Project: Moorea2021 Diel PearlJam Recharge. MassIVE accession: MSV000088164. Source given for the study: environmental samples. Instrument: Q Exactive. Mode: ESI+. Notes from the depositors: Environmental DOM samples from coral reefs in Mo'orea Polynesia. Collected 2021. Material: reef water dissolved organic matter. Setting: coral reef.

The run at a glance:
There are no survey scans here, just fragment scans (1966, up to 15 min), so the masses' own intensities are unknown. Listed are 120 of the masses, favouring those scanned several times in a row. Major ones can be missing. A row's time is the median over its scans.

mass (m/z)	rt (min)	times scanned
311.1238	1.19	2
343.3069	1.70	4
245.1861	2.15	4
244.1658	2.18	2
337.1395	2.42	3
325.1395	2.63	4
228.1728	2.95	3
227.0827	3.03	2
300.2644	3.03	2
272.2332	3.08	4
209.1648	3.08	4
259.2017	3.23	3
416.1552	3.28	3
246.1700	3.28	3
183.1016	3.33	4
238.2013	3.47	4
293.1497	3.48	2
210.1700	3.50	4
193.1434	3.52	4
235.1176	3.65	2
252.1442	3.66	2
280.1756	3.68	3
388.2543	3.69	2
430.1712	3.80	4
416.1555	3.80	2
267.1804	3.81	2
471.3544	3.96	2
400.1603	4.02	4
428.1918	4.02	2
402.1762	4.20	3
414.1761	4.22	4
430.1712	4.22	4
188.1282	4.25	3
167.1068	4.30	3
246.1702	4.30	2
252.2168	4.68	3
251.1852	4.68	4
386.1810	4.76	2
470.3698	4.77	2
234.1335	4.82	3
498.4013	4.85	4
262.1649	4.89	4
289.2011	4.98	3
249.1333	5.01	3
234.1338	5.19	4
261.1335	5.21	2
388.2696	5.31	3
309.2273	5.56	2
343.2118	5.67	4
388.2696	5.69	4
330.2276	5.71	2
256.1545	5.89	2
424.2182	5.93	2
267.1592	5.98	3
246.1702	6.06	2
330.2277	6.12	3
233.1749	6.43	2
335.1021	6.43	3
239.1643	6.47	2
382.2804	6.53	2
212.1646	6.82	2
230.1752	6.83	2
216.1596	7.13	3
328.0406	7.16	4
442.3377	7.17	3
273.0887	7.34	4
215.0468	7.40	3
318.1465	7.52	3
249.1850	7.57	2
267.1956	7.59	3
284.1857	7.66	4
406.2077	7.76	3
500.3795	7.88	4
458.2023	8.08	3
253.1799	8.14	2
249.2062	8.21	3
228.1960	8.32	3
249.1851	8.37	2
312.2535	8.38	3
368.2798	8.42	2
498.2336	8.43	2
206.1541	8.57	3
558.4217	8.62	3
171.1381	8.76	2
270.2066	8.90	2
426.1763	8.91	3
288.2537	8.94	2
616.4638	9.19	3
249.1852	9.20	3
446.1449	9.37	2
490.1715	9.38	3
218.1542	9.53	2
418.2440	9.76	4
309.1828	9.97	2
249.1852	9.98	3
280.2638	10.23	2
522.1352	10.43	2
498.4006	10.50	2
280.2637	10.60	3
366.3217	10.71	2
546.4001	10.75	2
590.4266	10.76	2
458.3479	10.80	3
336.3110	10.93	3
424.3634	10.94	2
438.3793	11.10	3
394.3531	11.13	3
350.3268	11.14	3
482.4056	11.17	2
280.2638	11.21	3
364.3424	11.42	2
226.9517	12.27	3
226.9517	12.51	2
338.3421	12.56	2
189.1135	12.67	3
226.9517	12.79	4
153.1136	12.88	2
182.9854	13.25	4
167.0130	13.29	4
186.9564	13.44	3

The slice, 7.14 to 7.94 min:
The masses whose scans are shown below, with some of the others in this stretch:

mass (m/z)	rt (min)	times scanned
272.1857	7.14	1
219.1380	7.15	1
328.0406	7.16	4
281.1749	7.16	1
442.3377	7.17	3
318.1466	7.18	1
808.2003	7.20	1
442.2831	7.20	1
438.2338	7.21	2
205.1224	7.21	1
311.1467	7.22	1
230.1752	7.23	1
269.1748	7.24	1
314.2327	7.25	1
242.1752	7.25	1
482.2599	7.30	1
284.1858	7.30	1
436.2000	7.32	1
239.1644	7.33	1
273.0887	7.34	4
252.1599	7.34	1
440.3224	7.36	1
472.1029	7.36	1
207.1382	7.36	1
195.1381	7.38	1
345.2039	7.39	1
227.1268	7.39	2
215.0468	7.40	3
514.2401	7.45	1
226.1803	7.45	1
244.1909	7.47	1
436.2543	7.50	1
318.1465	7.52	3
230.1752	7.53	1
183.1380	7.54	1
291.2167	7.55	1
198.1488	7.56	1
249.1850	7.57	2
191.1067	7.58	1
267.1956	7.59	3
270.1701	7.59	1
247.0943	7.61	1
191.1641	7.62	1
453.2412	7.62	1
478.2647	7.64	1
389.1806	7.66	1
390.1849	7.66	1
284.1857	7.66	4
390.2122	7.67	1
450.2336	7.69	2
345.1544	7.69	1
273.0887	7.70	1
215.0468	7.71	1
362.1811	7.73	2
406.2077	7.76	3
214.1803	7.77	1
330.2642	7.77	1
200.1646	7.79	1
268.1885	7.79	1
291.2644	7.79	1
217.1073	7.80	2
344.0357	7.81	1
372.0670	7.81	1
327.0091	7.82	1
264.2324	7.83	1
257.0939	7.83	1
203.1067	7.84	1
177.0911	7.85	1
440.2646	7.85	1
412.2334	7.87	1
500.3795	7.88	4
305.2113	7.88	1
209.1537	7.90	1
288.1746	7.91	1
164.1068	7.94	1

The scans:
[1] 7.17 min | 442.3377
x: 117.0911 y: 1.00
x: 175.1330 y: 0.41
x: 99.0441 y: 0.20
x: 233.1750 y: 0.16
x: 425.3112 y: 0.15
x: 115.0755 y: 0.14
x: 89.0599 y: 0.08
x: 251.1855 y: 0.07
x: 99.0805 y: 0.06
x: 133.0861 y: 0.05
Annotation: [M+NH4]+ of C21H44O8, probably PPG (7), CC(O)COC(C)COC(C)COC(C)COC(C)COC(C)COC(C)CO. Likely class: Organooxygen compounds.
Structure candidates for C21H44O8 [M+NH4]+, most likely first:
  PPG (7), CC(O)COC(C)COC(C)COC(C)COC(C)COC(C)COC(C)CO 75%
  CC(O)COCC(C)OCC(C)OCC(C)OCC(C)OCC(C)OCC(C)O 4%
  not listed 21%
Peak assignments:
  89.0599 = C4H9O2+ (*COC(C)CO)
  99.0441 = C5H7O2+
  99.0805 = C6H11O+
  115.0755 = C6H11O2+
  117.0911 = C6H13O2+
  133.0861 = C6H13O3+
  175.1330 = C9H19O3+
  233.1750 = C12H25O4+
  251.1855 = C12H27O5+
  425.3112 = C21H45O8+ (loss of NH3)

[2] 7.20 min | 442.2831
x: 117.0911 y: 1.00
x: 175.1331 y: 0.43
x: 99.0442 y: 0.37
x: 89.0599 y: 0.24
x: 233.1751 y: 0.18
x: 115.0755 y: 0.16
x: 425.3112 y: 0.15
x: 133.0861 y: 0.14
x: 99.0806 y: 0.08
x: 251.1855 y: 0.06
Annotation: Fragments with one fitting formula: 133.0861 C6H13O3+, 117.0911 C6H13O2+, 115.0755 C6H11O2+, 99.0806 C6H11O+, 99.0442 C5H7O2+, 89.0599 C4H9O2+. Often a marker: 89.0599 (polyethylene glycol unit); isomers are possible. Formula candidates: C20H44NO7S+, score 0.09.

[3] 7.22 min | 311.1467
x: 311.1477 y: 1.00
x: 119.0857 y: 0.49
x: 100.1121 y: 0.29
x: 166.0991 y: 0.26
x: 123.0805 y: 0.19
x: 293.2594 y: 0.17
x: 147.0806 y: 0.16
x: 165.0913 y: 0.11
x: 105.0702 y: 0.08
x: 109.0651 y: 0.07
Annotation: Best ion formula, uncertain: C14H24NaO6+. Another ion of the same compound would help confirm this.
Peak assignments:
  105.0702 = C8H9+
  109.0651 = C7H9O+
  119.0857 = C9H11+
  123.0805 = C8H11O+
  147.0806 = C10H11O+
  165.0913 = C10H13O2+
  166.0991 = C10H14O2+•
  311.1477 = C14H24NaO6+ precursor

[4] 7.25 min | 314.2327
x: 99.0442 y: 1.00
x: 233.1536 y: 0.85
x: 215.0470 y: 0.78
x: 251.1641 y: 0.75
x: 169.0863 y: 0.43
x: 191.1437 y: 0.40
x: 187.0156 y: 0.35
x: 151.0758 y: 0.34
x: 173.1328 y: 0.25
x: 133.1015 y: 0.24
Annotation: Likely formula C17H28O4 ([M+NH4]+, ion C17H32NO4+).
Peak assignments:
  99.0442 = C5H7O2+
  133.1015 = C10H13+
  151.0758 = C9H11O2+
  169.0863 = C9H13O3+
  233.1536 = C15H21O2+
  251.1641 = C15H23O3+

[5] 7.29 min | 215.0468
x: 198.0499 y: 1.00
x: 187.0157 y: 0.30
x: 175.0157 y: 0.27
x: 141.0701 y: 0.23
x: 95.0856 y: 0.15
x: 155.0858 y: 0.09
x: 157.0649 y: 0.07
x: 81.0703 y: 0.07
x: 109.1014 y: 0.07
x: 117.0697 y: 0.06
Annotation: Precursor loses C2H4 to 187.0157. Fragments with one fitting formula: 117.0697 C9H9+, 95.0856 C7H11+, 81.0703 C6H9+.

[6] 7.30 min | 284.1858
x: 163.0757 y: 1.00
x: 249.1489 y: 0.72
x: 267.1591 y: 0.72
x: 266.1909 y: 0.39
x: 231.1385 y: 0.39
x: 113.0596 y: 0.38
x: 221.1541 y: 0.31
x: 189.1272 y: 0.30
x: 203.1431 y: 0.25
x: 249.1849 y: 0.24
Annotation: Likely formula C15H22O4 ([M+NH4]+, ion C15H26NO4+).
Peak assignments:
  113.0596 = C6H9O2+
  189.1272 = C13H17O+
  203.1431 = C14H19O+
  221.1541 = C14H21O2+ (loss of CH5NO2)
  231.1385 = C15H19O2+ (loss of 2 H2O + NH3)
  249.1489 = C15H21O3+ (loss of H2O + NH3)
  267.1591 = C15H23O4+ (loss of NH3)

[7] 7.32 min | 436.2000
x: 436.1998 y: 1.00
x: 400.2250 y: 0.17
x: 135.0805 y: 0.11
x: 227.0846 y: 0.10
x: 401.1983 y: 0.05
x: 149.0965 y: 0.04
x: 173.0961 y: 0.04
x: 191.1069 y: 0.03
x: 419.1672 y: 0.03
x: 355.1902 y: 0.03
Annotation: Fragments with one fitting formula: 149.0965 C10H13O+, 135.0805 C9H11O+.

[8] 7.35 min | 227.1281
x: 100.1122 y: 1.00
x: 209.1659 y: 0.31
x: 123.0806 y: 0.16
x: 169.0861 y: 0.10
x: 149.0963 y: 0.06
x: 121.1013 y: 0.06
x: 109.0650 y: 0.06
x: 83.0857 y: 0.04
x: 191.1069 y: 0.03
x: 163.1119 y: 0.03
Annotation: Likely formula C12H18O4 ([M+H]+, ion C12H19O4+). Some main peaks are unassigned, so the spectrum may be mixed.

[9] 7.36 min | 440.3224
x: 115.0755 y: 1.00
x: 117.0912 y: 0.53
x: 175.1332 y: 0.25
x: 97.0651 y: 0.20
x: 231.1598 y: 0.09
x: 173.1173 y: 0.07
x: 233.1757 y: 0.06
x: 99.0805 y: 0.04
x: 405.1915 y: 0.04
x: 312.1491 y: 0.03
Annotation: Likely formula C21H42O8 ([M+NH4]+, ion C21H46NO8+).
Structure candidates for C21H42O8 [M+NH4]+, most likely first:
  CC(O)COC(C)COC(C)COC(C)COC(C)COC(C)COCC1CO1 (in silico) 13%
  not listed 87%
Peak assignments:
  97.0651 = C6H9O+
  115.0755 = C6H11O2+
  117.0912 = C6H13O2+
  173.1173 = C9H17O3+
  175.1332 = C9H19O3+
  231.1598 = C12H23O4+
  233.1757 = C12H25O4+

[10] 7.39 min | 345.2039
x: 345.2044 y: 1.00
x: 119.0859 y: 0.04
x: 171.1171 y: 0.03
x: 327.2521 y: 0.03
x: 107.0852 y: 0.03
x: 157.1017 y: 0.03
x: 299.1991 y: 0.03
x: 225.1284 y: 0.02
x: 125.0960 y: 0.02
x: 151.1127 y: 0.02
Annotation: Best ion formula, uncertain: C19H30NaO4+.
Peak assignments:
  107.0852 = C8H11+
  119.0859 = C9H11+
  125.0960 = C8H13O+
  151.1127 = C10H15O+
  157.1017 = C12H13+
  171.1171 = C13H15+
  225.1284 = C16H17O+
  299.1991 = C18H28NaO2+ (loss of CH2O2)
  345.2044 = C19H30NaO4+ precursor

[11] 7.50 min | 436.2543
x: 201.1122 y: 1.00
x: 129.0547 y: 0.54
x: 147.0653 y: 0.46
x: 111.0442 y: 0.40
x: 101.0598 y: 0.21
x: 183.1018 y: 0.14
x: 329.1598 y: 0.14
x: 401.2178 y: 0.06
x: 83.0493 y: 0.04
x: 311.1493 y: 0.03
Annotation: [M+NH4]+ of C20H34O9, probably (AA-BD)2 linear, O=C(O)CCCCC(=O)OCCCCOC(=O)CCCCC(=O)OCCCCO.
Structure candidates for C20H34O9 [M+NH4]+, most likely first:
  (AA-BD)2 linear, O=C(O)CCCCC(=O)OCCCCOC(=O)CCCCC(=O)OCCCCO 82%
  not listed 18%
Peak assignments:
  101.0598 = C5H9O2+ (*CCCCC(=O)O)
  111.0442 = C6H7O2+
  129.0547 = C6H9O3+
  147.0653 = C6H11O4+ (*OC(=O)CCCCC(=O)O)
  183.1018 = C10H15O3+
  201.1122 = C10H17O4+
  401.2178 = C20H33O8+ (loss of H2O + NH3)

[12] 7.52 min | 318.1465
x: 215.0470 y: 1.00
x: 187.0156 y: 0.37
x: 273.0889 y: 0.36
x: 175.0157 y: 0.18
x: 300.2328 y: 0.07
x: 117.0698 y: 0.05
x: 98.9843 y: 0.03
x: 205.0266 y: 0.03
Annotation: Precursor loses C2H7N to 273.0889. Formula candidates: C14H25NO5P+, score 0.60. Top candidate: [M+H]+ of C14H24NO5P. Assuming C14H25NO5P+: assigned product ions: 273.0889 C12H18O5P+, 215.0470 C9H12O4P+, 187.0156 C7H8O4P+, 175.0157 C6H8O4P+, 117.0698 C9H9+.

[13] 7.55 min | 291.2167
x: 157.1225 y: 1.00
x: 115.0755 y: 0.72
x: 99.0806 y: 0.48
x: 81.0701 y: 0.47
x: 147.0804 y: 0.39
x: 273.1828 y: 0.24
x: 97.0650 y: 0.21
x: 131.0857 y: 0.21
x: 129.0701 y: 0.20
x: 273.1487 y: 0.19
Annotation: Likely formula C15H30O5 ([M+H]+, ion C15H31O5+).
Peak assignments:
  81.0701 = C6H9+
  97.0650 = C6H9O+
  99.0806 = C6H11O+
  115.0755 = C6H11O2+
  129.0701 = C10H9+
  131.0857 = C10H11+
  147.0804 = C10H11O+
  157.1225 = C9H17O2+

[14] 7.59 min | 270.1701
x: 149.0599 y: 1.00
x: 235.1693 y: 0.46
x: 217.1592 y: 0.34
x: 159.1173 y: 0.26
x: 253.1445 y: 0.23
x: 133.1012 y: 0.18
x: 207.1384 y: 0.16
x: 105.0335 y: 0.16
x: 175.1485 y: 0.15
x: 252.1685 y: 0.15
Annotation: Likely formula C14H20O4 ([M+NH4]+, ion C14H24NO4+).

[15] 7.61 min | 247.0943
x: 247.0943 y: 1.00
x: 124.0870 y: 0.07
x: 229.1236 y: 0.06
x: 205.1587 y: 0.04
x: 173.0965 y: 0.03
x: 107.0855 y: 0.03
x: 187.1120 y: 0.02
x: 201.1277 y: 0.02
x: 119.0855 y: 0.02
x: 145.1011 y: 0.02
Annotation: Likely formula C12H16O4 ([M+Na]+, ion C12H16NaO4+).

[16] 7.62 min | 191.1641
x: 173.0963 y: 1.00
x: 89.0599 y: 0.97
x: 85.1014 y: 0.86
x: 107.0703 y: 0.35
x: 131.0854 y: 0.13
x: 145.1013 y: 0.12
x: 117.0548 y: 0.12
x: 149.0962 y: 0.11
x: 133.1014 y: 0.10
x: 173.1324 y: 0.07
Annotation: Likely formula C10H22O3 ([M+H]+, ion C10H23O3+). Likely class: Organooxygen compounds.
Structure candidates for C10H22O3 [M+H]+, most likely first:
  2-[2-(Hexyloxy)ethoxy]ethanol, CCCCCCOCCOCCO 29%
  2-[2-(3-methylpentoxy)ethoxy]ethanol, CCC(C)CCOCCOCCO 4%
  not listed 67%
Peak assignments:
  85.1014 = C6H13+
  89.0599 = C4H9O2+
  107.0703 = C4H11O3+ (loss of C6H12)

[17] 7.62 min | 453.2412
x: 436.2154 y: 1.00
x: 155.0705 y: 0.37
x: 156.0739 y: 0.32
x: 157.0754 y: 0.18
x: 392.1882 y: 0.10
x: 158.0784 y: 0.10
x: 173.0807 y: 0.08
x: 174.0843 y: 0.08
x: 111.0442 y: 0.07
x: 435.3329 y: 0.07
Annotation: Precursor loses NH3 to 436.2154. Fragments with one fitting formula: 155.0705 C8H11O3+, 111.0442 C6H7O2+.

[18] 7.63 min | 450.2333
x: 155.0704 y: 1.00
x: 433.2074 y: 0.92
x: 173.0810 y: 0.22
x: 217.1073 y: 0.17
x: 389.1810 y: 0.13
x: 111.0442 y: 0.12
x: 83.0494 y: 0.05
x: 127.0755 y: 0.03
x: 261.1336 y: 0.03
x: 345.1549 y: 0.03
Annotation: [M+NH4]+ of C20H32O10, probably 1,4,7,14,17,20-hexaoxacyclohexacosane-8,13,21,26-tetrone, O=C1CCCCC(=O)OCCOCCOC(=O)CCCCC(=O)OCCOCCO1. Likely class: Carboxylic acids and derivatives.
Structure candidates for C20H32O10 [M+NH4]+, most likely first:
  1,4,7,14,17,20-hexaoxacyclohexacosane-8,13,21,26-tetrone, O=C1CCCCC(=O)OCCOCCOC(=O)CCCCC(=O)OCCOCCO1 73%
  not listed 27%
Peak assignments:
  83.0494 = C5H7O+
  111.0442 = C6H7O2+
  155.0704 = C8H11O3+
  173.0810 = C8H13O4+
  217.1073 = C10H17O5+
  389.1810 = C18H29O9+ (loss of C2H7NO)
  433.2074 = C20H33O10+ (loss of NH3)

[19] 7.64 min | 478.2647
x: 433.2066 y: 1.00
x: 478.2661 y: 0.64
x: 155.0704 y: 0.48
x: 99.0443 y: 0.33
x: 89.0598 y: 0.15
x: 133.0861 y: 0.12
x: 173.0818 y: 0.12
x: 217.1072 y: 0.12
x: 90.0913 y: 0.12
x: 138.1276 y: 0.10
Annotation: Precursor loses C2H7N to 433.2066. Fragments with one fitting formula: 155.0704 C8H11O3+, 138.1276 C9H16N+, 133.0861 C6H13O3+, 99.0443 C5H7O2+, 90.0913 C4H12NO+, 89.0598 C4H9O2+.

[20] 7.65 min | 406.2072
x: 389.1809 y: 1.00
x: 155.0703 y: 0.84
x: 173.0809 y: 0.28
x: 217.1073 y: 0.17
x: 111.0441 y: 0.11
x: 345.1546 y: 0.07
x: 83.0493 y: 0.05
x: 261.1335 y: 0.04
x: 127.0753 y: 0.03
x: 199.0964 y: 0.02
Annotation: [M+NH4]+ of C18H28O9; best candidate, uncertain: 1,4,7,14,17-pentaoxacyclotricosane-8,13,18,23-tetrone, O=C1CCCCC(=O)OCCOC(=O)CCCCC(=O)OCCOCCO1. Likely class: Carboxylic acids and derivatives.
Structure candidates for C18H28O9 [M+NH4]+, most likely first:
  1,4,7,14,17-pentaoxacyclotricosane-8,13,18,23-tetrone, O=C1CCCCC(=O)OCCOC(=O)CCCCC(=O)OCCOCCO1 64%
  not listed 36%
Peak assignments:
  83.0493 = C5H7O+
  111.0441 = C6H7O2+
  155.0703 = C8H11O3+
  173.0809 = C8H13O4+
  217.1073 = C10H17O5+
  261.1335 = C12H21O6+
  345.1546 = C16H25O8+ (loss of C2H7NO)
  389.1809 = C18H29O9+ (loss of NH3)

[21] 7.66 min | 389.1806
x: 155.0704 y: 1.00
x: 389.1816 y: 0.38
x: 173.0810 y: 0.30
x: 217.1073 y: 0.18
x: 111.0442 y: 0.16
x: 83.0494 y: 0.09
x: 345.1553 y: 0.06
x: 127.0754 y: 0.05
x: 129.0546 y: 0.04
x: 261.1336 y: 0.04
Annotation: Best ion formula, uncertain: C18H29O9+.
Peak assignments:
  83.0494 = C5H7O+
  111.0442 = C6H7O2+
  127.0754 = C7H11O2+
  129.0546 = C6H9O3+
  155.0704 = C8H11O3+
  173.0810 = C8H13O4+
  217.1073 = C10H17O5+
  345.1553 = C16H25O8+ (loss of C2H4O)
  389.1816 = C18H29O9+ precursor

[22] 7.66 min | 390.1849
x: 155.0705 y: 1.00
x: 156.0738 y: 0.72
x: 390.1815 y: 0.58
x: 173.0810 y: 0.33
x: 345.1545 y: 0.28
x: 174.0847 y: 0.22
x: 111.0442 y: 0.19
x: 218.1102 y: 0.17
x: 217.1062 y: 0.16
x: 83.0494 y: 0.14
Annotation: [M+H]+ of C18H28O9; best candidate, uncertain: 1,4,7,14,17-pentaoxacyclotricosane-8,13,18,23-tetrone, O=C1CCCCC(=O)OCCOC(=O)CCCCC(=O)OCCOCCO1. The selected precursor is its M+1 isotope peak.

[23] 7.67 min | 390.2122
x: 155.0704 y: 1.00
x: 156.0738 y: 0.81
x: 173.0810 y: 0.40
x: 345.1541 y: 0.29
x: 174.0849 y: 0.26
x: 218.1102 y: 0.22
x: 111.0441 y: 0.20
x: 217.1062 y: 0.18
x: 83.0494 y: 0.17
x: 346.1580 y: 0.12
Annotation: Likely formula C18H28O8 ([M+NH4]+, ion C18H32NO8+).
Peak assignments:
  83.0494 = C5H7O+
  111.0441 = C6H7O2+
  155.0704 = C8H11O3+
  173.0810 = C8H13O4+
  345.1541 = C16H25O8+ (loss of C2H7N)

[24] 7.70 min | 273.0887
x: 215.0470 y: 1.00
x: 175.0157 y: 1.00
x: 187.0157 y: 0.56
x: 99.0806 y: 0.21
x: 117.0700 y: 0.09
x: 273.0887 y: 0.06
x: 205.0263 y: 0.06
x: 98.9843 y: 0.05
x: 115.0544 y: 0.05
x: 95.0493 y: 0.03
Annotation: Best ion formula, uncertain: C12H18O5P+.
Peak assignments:
  98.9843 = H4O4P+
  99.0806 = C6H11O+
  115.0544 = C9H7+
  117.0700 = C9H9+
  175.0157 = C6H8O4P+ (loss of C6H10O)
  187.0157 = C7H8O4P+ (loss of C5H10O)
  205.0263 = C7H10O5P+ (loss of C5H8)
  215.0470 = C9H12O4P+ (loss of C3H6O)
  273.0887 = C12H18O5P+ precursor

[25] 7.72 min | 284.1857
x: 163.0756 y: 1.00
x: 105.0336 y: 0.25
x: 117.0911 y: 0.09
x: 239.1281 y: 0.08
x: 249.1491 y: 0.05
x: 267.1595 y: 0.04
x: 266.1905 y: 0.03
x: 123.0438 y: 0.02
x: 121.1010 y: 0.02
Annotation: Best ion formula, uncertain: C15H26NO4+. Some main peaks are unassigned, so the spectrum may be mixed.

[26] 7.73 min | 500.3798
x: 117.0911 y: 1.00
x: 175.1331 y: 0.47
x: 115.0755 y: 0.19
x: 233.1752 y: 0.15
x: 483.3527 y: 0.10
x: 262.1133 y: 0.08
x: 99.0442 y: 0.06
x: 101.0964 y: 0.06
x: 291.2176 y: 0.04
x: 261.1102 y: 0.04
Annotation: [M+NH4]+ of C24H50O9, probably PPG (8), CC(O)COC(C)COC(C)COC(C)COC(C)COC(C)COC(C)COC(C)CO.
Structure candidates for C24H50O9 [M+NH4]+, most likely first:
  PPG (8), CC(O)COC(C)COC(C)COC(C)COC(C)COC(C)COC(C)COC(C)CO 76%
  OCCCOCCCOCCCOCCCOCCCOCCCOCCCOCCCO 5%
  CC(O)COC(C)COC(C)COC(C)COCC(C)OCC(C)OCC(C)OCC(C)O 4%
  not listed 15%
Peak assignments:
  99.0442 = C5H7O2+
  101.0964 = C6H13O+
  115.0755 = C6H11O2+
  117.0911 = C6H13O2+
  175.1331 = C9H19O3+
  233.1752 = C12H25O4+
  483.3527 = C24H51O9+ (loss of NH3)

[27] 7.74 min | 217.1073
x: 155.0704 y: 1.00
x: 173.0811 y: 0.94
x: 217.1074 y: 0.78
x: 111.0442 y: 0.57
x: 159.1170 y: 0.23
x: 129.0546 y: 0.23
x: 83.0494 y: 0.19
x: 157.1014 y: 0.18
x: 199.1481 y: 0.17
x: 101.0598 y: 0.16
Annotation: [M+H]+ of C10H16O5; a weak lead is Lactone G (AA-DEG), O=C1CCCCC(=O)OCCOCCO1 or something close to it.
Structure candidates for C10H16O5 [M+H]+, most likely first:
  Lactone G (AA-DEG), O=C1CCCCC(=O)OCCOCCO1 41%
  not listed 59%
Peak assignments:
  83.0494 = C5H7O+
  101.0598 = C5H9O2+
  111.0442 = C6H7O2+
  129.0546 = C6H9O3+ (loss of C4H8O2)
  155.0704 = C8H11O3+ (loss of C2H6O2)
  173.0811 = C8H13O4+ (loss of C2H4O)
  217.1074 = C10H17O5+ precursor

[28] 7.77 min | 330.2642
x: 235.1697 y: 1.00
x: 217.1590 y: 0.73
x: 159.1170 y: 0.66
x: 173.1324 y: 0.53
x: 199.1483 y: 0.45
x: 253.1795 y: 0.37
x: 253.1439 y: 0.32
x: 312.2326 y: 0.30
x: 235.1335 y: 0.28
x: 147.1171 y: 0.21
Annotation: Likely formula C18H32O4 ([M+NH4]+, ion C18H36NO4+).
Peak assignments:
  147.1171 = C11H15+
  159.1170 = C12H15+
  173.1324 = C13H17+
  199.1483 = C15H19+
  217.1590 = C15H21O+
  235.1697 = C15H23O2+
  253.1795 = C15H25O3+

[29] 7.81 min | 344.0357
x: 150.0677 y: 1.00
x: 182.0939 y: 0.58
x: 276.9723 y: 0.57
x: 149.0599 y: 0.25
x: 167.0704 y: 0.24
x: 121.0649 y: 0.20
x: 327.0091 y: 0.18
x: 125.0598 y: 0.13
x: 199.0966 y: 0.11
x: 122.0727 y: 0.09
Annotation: Precursor loses NH3 to 327.0091. Fragments with one fitting formula: 125.0598 C7H9O2+, 121.0649 C8H9O+. Formula candidates: C14H15ClNO5S+, score 0.40.

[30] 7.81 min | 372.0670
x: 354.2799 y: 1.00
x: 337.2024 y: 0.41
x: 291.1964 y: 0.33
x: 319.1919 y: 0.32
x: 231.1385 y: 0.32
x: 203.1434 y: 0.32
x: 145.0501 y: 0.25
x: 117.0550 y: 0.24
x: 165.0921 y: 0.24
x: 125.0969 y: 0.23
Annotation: Fragments with one fitting formula: 145.0501 C6H9O4+, 117.0550 C5H9O3+.

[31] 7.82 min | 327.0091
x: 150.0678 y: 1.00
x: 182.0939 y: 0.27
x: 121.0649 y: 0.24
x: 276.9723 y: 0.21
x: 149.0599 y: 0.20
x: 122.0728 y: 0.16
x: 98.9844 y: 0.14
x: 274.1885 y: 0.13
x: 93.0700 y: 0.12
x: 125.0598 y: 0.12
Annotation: Fragments with one fitting formula: 125.0598 C7H9O2+, 121.0649 C8H9O+, 93.0700 C7H9+. Formula candidates: C14H12ClO5S+, score 0.23; C11H12BrN4O3+, score 0.08.

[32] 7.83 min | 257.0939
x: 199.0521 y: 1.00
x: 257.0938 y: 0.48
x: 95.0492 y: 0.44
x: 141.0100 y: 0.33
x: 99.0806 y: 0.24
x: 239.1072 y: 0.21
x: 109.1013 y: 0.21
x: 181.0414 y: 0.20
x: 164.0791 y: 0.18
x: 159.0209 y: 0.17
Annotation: Fragments with one fitting formula: 109.1013 C8H13+, 99.0806 C6H11O+, 95.0492 C6H7O+. Formula candidates: C12H18O4P+, score 0.40.

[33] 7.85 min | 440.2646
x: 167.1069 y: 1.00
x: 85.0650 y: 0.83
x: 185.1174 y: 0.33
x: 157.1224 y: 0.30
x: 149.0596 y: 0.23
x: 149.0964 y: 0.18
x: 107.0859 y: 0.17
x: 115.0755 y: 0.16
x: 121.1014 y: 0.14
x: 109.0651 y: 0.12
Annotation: Likely formula C23H34O7 ([M+NH4]+, ion C23H38NO7+).
Peak assignments:
  85.0650 = C5H9O+
  107.0859 = C8H11+
  109.0651 = C7H9O+
  115.0755 = C6H11O2+
  121.1014 = C9H13+
  149.0596 = C9H9O2+
  149.0964 = C10H13O+
  157.1224 = C9H17O2+
  167.1069 = C10H15O2+
  185.1174 = C10H17O3+

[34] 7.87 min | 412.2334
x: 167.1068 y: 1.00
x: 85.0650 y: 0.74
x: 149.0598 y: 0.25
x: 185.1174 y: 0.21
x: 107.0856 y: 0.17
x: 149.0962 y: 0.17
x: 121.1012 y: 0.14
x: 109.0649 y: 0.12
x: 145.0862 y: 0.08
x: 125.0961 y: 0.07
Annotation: Likely formula C21H30O7 ([M+NH4]+, ion C21H34NO7+).
Peak assignments:
  85.0650 = C5H9O+
  107.0856 = C8H11+
  109.0649 = C7H9O+
  121.1012 = C9H13+
  125.0961 = C8H13O+
  145.0862 = C7H13O3+
  149.0598 = C9H9O2+
  149.0962 = C10H13O+
  167.1068 = C10H15O2+
  185.1174 = C10H17O3+

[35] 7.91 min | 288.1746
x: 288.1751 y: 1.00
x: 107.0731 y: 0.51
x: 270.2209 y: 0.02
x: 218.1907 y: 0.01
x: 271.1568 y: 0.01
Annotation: Best ion formula, uncertain: C21H22N+.
Peak assignments:
  107.0731 = C7H9N+•
  288.1751 = C21H22N+ precursor

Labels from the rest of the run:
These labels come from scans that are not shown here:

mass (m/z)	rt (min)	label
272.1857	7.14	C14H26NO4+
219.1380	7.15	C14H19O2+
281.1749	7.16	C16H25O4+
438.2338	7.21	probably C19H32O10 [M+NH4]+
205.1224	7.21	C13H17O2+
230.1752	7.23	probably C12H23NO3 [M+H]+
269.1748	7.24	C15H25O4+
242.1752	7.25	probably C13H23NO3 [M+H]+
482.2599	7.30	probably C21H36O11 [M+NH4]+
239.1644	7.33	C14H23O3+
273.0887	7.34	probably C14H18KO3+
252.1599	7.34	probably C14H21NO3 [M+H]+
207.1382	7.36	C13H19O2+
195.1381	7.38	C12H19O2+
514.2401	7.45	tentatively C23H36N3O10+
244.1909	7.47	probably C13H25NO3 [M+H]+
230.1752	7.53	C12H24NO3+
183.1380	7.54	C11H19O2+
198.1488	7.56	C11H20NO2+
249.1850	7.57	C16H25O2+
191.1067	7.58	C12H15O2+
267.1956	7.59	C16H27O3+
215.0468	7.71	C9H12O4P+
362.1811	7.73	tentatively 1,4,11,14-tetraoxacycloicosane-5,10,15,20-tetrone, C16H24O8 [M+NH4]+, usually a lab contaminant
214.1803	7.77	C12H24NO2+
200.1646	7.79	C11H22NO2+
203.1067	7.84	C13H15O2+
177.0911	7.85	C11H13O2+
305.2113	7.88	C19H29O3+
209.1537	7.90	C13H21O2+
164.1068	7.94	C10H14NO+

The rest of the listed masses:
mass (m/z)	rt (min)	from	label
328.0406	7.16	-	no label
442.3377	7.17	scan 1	likely PPG (7), C21H44O8 [M+NH4]+, usually a lab contaminant
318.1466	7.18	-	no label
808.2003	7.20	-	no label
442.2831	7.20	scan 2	no label
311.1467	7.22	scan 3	tentatively C14H24NaO6+
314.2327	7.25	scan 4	probably C17H28O4 [M+NH4]+
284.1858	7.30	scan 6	probably C15H22O4 [M+NH4]+
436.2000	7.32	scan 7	no label
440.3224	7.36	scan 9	probably C21H42O8 [M+NH4]+
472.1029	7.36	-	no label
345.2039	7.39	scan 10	tentatively C19H30NaO4+
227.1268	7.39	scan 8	probably C12H18O4 [M+H]+ (the spectrum may be mixed)
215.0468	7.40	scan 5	no label
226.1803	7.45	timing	probably [M+H-H2O]+ of the molecule that gives 244.1909 (C13H25NO3)
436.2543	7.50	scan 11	likely (AA-BD)2 linear, C20H34O9 [M+NH4]+, usually a lab contaminant
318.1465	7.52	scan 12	no label
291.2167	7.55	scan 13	probably C15H30O5 [M+H]+
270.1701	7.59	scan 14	probably C14H20O4 [M+NH4]+
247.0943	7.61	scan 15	probably C12H16O4 [M+Na]+
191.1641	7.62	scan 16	probably C10H22O3 [M+H]+
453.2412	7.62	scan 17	no label
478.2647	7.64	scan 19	no label
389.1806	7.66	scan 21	tentatively C18H29O9+
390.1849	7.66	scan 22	perhaps an isotope peak of C18H29O9+
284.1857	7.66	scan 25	tentatively C15H26NO4+ (the spectrum may be mixed)
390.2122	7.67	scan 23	probably C18H28O8 [M+NH4]+
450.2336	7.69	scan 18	likely 1,4,7,14,17,20-hexaoxacyclohexacosane-8,13,21,26-tetrone, C20H32O10 [M+NH4]+, usually a lab contaminant
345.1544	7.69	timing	probably [M+H]+ of the molecule that gives 362.1811 (C16H24O8), usually a lab contaminant
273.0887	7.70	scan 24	tentatively C12H18O5P+
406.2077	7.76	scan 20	tentatively 1,4,7,14,17-pentaoxacyclotricosane-8,13,18,23-tetrone, C18H28O9 [M+NH4]+, usually a lab contaminant
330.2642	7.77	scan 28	probably C18H32O4 [M+NH4]+
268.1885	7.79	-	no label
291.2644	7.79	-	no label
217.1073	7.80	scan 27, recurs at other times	tentatively Lactone G (AA-DEG) or an isomer, C10H16O5 [M+H]+, usually a lab contaminant (perhaps background, or a peak's tail)
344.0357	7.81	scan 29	no label
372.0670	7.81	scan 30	no label
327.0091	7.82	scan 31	no label
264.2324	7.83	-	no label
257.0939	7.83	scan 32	no label
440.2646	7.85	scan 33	probably C23H34O7 [M+NH4]+
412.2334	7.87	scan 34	probably C21H30O7 [M+NH4]+
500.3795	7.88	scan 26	likely PPG (8), C24H50O9 [M+NH4]+, usually a lab contaminant
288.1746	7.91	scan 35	tentatively C21H22N+

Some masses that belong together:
- At 7.47 min, 2 masses probably come from one molecule, C13H25NO3: 244.1909 [M+H]+ and 226.1803 [M+H-H2O]+.
- At 7.73 min, 2 masses probably come from one molecule, tentatively 1,4,11,14-tetraoxacycloicosane-5,10,15,20-tetrone (C16H24O8), usually a lab contaminant: 362.1811 [M+NH4]+ and 345.1544 [M+H]+.